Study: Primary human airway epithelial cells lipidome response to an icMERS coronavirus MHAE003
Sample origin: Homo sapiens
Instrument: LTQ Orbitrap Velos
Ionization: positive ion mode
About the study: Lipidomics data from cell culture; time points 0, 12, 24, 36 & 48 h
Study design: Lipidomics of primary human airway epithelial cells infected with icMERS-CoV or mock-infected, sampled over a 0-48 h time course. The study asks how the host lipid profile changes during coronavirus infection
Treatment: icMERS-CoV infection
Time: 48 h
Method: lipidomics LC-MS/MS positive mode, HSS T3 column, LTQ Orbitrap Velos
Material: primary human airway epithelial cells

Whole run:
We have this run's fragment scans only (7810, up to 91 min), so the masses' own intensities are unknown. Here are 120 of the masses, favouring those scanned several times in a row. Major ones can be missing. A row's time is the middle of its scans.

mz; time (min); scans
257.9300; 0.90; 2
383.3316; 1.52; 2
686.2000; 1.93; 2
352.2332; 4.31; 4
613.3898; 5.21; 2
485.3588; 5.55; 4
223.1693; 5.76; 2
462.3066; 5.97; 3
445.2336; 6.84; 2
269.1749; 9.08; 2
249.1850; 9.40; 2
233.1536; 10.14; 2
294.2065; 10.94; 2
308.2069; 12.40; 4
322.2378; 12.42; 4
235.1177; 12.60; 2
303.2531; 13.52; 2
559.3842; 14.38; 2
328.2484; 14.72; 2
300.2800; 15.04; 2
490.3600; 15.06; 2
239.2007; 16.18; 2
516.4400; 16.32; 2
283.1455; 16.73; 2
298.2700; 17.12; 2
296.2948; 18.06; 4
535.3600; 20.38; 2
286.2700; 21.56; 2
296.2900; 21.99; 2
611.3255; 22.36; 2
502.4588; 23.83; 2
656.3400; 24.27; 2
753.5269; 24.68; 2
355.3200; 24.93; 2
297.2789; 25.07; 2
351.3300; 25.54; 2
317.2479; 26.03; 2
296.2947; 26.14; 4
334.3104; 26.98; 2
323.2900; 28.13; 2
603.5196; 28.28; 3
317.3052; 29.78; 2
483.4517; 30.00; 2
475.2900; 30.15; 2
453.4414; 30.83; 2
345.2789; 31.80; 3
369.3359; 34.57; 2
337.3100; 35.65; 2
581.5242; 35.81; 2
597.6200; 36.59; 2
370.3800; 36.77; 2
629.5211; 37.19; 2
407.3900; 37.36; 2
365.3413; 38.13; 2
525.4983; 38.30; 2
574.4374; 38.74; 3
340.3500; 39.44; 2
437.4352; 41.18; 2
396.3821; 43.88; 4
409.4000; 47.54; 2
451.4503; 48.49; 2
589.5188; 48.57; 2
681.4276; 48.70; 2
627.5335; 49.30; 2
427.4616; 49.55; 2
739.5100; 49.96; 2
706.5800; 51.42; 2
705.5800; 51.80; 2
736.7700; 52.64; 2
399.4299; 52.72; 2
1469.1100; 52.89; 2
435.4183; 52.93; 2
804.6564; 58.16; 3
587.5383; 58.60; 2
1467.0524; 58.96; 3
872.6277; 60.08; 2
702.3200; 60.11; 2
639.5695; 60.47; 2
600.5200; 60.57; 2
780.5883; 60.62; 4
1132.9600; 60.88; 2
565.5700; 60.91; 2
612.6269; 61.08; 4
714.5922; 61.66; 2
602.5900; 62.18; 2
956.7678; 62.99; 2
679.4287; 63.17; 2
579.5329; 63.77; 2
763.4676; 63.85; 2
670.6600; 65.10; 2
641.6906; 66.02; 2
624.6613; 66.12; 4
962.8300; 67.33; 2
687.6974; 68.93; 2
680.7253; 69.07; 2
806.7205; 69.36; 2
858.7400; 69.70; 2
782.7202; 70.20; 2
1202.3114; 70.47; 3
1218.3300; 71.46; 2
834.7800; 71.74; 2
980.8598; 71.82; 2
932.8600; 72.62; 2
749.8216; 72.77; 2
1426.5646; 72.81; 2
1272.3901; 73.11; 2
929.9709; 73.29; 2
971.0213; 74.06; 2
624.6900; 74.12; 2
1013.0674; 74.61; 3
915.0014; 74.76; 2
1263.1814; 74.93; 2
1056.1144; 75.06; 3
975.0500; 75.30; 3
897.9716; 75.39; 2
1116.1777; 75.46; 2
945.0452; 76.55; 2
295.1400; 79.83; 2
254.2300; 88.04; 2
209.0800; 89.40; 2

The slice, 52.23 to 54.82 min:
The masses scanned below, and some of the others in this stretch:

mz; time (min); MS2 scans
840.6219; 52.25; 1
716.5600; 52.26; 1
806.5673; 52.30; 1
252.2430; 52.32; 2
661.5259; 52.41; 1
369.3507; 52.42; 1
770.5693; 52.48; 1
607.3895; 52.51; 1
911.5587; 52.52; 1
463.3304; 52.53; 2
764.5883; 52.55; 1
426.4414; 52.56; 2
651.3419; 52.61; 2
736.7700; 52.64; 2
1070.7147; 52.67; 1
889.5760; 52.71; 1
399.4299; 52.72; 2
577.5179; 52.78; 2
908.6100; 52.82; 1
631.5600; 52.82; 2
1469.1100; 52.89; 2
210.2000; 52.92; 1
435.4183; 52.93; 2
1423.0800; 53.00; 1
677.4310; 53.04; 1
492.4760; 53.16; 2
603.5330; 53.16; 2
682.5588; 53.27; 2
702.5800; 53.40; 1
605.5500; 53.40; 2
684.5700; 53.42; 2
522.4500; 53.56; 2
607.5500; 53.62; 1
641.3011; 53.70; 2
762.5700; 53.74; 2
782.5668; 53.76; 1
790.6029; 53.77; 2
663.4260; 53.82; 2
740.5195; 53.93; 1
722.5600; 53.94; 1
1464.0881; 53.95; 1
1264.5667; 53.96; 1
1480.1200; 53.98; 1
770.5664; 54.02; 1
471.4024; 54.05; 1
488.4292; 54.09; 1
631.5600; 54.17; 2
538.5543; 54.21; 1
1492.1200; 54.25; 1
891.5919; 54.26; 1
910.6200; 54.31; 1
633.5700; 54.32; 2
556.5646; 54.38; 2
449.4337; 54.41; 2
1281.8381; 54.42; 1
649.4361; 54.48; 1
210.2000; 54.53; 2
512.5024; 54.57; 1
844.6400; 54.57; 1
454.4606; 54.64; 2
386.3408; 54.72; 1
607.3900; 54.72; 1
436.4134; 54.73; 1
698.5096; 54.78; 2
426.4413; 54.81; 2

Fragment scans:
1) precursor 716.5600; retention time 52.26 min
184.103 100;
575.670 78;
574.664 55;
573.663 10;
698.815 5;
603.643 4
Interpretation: Best ion formula, uncertain: C40H79NO7P+. This scan alone may not settle the call. Much of the strong signal is not assigned to this ion.

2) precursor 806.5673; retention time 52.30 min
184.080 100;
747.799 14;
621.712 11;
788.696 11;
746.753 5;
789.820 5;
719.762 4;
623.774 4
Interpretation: The ion is C46H81NO8P+. This scan alone may not settle the call.

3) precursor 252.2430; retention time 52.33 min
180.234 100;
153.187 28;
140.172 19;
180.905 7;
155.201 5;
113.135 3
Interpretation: The ion is C15H30N3+. This scan alone may not settle the call. Much of the strong signal is not assigned to this ion.

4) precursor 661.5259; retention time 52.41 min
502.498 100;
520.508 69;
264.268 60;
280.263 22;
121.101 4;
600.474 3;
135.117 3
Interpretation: Likely the lipid PE-Cer 34:1;O2 (C36H73N2O6P, [M+H]+). (p = 0.83).
Peaks: 264.268 C18H34N+; 280.263 C18H34NO+; 502.498 C34H64NO+; 520.508 C34H66NO2+

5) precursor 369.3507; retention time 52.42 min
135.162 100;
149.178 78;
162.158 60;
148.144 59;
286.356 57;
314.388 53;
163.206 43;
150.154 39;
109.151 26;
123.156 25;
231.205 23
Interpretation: The ion is C27H45+. This scan alone may not settle the call. Much of the strong signal is not assigned to this ion.

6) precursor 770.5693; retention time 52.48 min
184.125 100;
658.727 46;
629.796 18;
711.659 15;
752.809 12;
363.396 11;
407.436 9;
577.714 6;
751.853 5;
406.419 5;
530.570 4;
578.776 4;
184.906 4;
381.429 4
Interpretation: Best ion formula, uncertain: C43H81NO8P+. (p = 0.61). Class: Glycerophospholipids.
Peaks: 363.396 C26H51+

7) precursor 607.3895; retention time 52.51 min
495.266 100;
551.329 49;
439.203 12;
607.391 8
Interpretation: Ion C38H56O4P+, likely [M+H]+ of C38H55O4P; structure open. (p = 0.87).
Structure candidates for C38H55O4P [M+H]+, most likely first: CC(C)(C)c1ccc(OP(=O)(Oc2ccc(C(C)(C)C)cc2C(C)(C)C)Oc2ccc(C(C)(C)C)cc2C(C)(C)C)cc1 (in silico) (0.17); (2-tert-butylphenyl) bis(2,4-ditert-butylphenyl) phosphate, CC(C)(C)c1ccc(OP(=O)(Oc2ccccc2C(C)(C)C)Oc2ccc(C(C)(C)C)cc2C(C)(C)C)c(C(C)(C)C)c1 (0.03); other (0.80)
Peaks: 439.203 C26H32O4P+; 495.266 C30H40O4P+; 551.329 C34H48O4P+ loss of C4H8; 607.391 C38H56O4P+ precursor

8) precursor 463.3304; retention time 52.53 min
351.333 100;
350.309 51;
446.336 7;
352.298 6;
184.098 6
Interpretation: The ion is C30H43N2O2+. This scan alone may not settle the call.

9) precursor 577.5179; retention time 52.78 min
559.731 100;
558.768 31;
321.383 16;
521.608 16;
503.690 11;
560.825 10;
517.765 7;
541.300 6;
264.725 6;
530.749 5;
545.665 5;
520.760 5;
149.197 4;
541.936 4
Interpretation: The ion is C37H69O4+. This scan alone may not settle the call.

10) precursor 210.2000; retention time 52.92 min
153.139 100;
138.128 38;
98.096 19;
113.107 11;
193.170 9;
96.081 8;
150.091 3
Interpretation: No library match. Formula: undetermined.

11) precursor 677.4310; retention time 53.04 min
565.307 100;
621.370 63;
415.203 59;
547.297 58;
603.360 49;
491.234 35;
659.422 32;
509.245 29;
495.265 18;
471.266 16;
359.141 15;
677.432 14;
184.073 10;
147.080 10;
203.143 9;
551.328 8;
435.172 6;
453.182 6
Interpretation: Best ion formula, uncertain: C42H62O5P+. (p = 0.51).
Peaks: 147.080 C10H11O+; 203.143 C14H19O+; 415.203 C24H32O4P+; 435.172 C26H28O4P+; 453.182 C26H30O5P+; 471.266 C28H40O4P+; 491.234 C30H36O4P+; 495.265 C30H40O4P+; 509.245 C30H38O5P+; 547.297 C34H44O4P+; 551.328 C34H48O4P+; 565.307 C34H46O5P+; 603.360 C38H52O4P+ loss of C4H10O; 621.370 C38H54O5P+ loss of C4H8; 659.422 C42H60O4P+ loss of H2O; 677.432 C42H62O5P+ precursor

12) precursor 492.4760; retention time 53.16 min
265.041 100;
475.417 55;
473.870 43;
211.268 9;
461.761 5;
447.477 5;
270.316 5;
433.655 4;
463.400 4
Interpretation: The ion is C32H62NO2+. This scan alone may not settle the call. Much of the strong signal is not assigned to this ion.

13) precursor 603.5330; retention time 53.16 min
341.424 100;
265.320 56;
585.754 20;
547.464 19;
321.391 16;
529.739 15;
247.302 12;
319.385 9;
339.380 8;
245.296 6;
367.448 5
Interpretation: The ion is C39H71O4+. This scan alone may not settle the call. Much of the strong signal is not assigned to this ion.

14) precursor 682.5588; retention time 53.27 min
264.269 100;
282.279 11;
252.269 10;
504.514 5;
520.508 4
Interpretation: Tentatively the lipid HexCer 34:1;O2 (C40H77NO8, [M+H-H2O]+). (p = 0.60).
Peaks: 252.269 C17H34N+; 264.269 C18H34N+; 282.279 C18H36NO+; 504.514 C34H66NO+

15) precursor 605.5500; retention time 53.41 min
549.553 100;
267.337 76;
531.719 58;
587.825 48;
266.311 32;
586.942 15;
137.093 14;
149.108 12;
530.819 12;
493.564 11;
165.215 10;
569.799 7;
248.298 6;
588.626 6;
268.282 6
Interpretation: The ion is C39H73O4+. This scan alone may not settle the call.

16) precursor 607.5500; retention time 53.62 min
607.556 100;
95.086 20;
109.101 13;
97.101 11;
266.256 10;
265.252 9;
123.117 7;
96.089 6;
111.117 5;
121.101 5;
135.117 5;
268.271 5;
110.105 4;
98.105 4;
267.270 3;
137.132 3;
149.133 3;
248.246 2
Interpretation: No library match. Formula: undetermined. Small ions: 149.133 C11H17+, 137.132 C10H17+, 135.117 C10H15+, 123.117 C9H15+, 121.101 C9H13+, 111.117 C8H15+, 109.101 C8H13+, 97.101 C7H13+, 95.086 C7H11+.

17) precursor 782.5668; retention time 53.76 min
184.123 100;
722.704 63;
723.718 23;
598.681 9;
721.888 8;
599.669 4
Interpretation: Best ion formula, uncertain: C44H81NO8P+. This scan alone may not settle the call. Much of the strong signal is not assigned to this ion.

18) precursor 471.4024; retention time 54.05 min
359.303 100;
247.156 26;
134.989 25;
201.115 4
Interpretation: Best ion formula, uncertain: C28H55O5+. This scan alone may not settle the call. Much of the strong signal is not assigned to this ion.

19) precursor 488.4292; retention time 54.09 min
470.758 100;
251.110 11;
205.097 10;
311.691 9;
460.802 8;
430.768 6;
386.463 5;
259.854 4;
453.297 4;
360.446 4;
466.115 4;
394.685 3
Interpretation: Best ion formula, uncertain: C28H58NO5+. This ion alone may not settle the call.

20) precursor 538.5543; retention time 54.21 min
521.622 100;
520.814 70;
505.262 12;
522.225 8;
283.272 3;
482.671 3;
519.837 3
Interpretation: The ion is C35H72NO2+. This scan alone may not settle the call.

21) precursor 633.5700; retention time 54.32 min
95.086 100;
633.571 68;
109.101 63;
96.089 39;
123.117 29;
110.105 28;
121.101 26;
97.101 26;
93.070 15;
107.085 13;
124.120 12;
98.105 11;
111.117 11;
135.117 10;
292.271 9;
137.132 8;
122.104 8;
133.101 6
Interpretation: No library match. Formula: undetermined. Small ions: 137.132 C10H17+, 135.117 C10H15+, 133.101 C10H13+, 123.117 C9H15+, 121.101 C9H13+, 111.117 C8H15+, 109.101 C8H13+, 107.085 C8H11+, 97.101 C7H13+, 95.086 C7H11+, 93.070 C7H9+.

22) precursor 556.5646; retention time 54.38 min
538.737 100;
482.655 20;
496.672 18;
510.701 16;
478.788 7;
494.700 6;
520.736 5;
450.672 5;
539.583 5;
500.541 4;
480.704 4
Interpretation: Best ion formula, uncertain: C35H74NO3+. This scan alone may not settle the call. Much of the strong signal is not assigned to this ion.

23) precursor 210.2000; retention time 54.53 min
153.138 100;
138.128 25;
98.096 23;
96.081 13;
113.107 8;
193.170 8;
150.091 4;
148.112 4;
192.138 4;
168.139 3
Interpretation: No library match. Formula: undetermined.

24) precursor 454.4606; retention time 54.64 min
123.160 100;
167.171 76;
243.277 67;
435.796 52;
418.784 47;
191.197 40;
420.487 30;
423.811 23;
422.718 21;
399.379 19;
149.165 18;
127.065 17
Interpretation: The ion is C29H60NO2+. This scan alone may not settle the call. Much of the strong signal is not assigned to this ion.

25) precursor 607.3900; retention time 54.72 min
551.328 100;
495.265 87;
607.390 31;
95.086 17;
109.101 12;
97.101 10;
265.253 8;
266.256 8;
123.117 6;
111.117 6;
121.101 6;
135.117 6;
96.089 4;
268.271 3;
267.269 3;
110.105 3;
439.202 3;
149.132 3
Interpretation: Ion C38H56O4P+, likely [M+H]+ of C38H55O4P; structure open. (p = 0.81).
Structure candidates for C38H55O4P [M+H]+, most likely first: CC(C)(C)c1ccc(OP(=O)(Oc2ccc(C(C)(C)C)cc2C(C)(C)C)Oc2ccc(C(C)(C)C)cc2C(C)(C)C)cc1 (in silico) (0.15); (2-tert-butylphenyl) bis(2,4-ditert-butylphenyl) phosphate, CC(C)(C)c1ccc(OP(=O)(Oc2ccccc2C(C)(C)C)Oc2ccc(C(C)(C)C)cc2C(C)(C)C)c(C(C)(C)C)c1 (0.06); other (0.79)
Peaks: 95.086 C7H11+; 97.101 C7H13+; 109.101 C8H13+; 111.117 C8H15+; 121.101 C9H13+; 123.117 C9H15+; 135.117 C10H15+; 265.253 C18H33O+; 495.265 C30H40O4P+; 551.328 C34H48O4P+ loss of C4H8; 607.390 C38H56O4P+ precursor

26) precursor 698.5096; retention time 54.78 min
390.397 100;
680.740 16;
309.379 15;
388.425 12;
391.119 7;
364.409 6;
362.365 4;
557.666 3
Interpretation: The ion is C39H73NO7P+. This scan alone may not settle the call.

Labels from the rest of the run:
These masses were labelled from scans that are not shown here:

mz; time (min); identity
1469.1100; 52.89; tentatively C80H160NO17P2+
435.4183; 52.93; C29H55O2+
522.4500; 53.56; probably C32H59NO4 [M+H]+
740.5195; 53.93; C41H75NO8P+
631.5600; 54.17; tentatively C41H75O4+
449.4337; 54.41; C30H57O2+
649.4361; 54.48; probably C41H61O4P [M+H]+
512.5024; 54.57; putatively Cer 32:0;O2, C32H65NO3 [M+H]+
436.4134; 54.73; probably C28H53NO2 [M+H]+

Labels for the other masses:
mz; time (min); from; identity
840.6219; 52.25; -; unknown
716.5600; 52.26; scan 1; tentatively C40H79NO7P+ (the spectrum may be mixed)
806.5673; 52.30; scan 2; probably C46H81NO8P+
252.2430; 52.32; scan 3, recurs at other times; probably C15H30N3+ (the spectrum may be mixed) (perhaps background, or a peak's tail)
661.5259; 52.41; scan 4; likely PE-Cer 34:1;O2, C36H73N2O6P [M+H]+
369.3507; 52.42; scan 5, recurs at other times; probably C27H45+ (the spectrum may be mixed) (perhaps background, or a peak's tail)
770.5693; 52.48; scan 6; tentatively C43H81NO8P+
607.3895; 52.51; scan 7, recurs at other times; probably C38H55O4P [M+H]+ (perhaps background, or a peak's tail)
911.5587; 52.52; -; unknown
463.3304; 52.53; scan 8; probably C30H43N2O2+
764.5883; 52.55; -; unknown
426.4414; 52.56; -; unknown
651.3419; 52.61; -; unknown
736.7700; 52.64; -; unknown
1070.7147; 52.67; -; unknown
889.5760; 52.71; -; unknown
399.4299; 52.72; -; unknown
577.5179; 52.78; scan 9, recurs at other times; probably C37H69O4+ (perhaps background, or a peak's tail)
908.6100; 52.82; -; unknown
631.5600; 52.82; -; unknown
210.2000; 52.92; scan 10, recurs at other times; unknown (perhaps background, or a peak's tail)
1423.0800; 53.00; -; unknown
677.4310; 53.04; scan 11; tentatively C42H62O5P+
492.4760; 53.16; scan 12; probably C32H62NO2+ (the spectrum may be mixed)
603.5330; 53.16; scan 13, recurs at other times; probably C39H71O4+ (the spectrum may be mixed) (perhaps background, or a peak's tail)
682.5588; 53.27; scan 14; tentatively HexCer 34:1;O2, C40H77NO8 [M+H-H2O]+
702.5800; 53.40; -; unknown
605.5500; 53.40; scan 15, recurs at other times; probably C39H73O4+ (perhaps background, or a peak's tail)
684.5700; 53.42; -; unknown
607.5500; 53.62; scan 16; unknown
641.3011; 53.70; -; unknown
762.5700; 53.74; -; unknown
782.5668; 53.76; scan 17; tentatively C44H81NO8P+ (the spectrum may be mixed)
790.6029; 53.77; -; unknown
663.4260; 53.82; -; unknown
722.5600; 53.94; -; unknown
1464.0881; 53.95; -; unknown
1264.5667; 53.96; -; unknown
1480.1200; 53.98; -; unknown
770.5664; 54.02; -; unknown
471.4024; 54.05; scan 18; tentatively C28H55O5+ (the spectrum may be mixed)
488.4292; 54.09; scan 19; tentatively C28H58NO5+
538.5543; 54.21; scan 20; probably C35H72NO2+
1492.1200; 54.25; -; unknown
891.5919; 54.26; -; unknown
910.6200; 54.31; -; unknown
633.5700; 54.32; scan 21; unknown
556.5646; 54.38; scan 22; tentatively C35H74NO3+ (the spectrum may be mixed)
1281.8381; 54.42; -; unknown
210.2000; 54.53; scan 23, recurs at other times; unknown (perhaps background, or a peak's tail)
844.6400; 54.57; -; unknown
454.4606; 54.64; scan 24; probably C29H60NO2+ (the spectrum may be mixed)
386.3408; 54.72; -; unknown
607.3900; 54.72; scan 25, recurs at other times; probably C38H55O4P [M+H]+ (perhaps background, or a peak's tail)
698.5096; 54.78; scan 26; probably C39H73NO7P+
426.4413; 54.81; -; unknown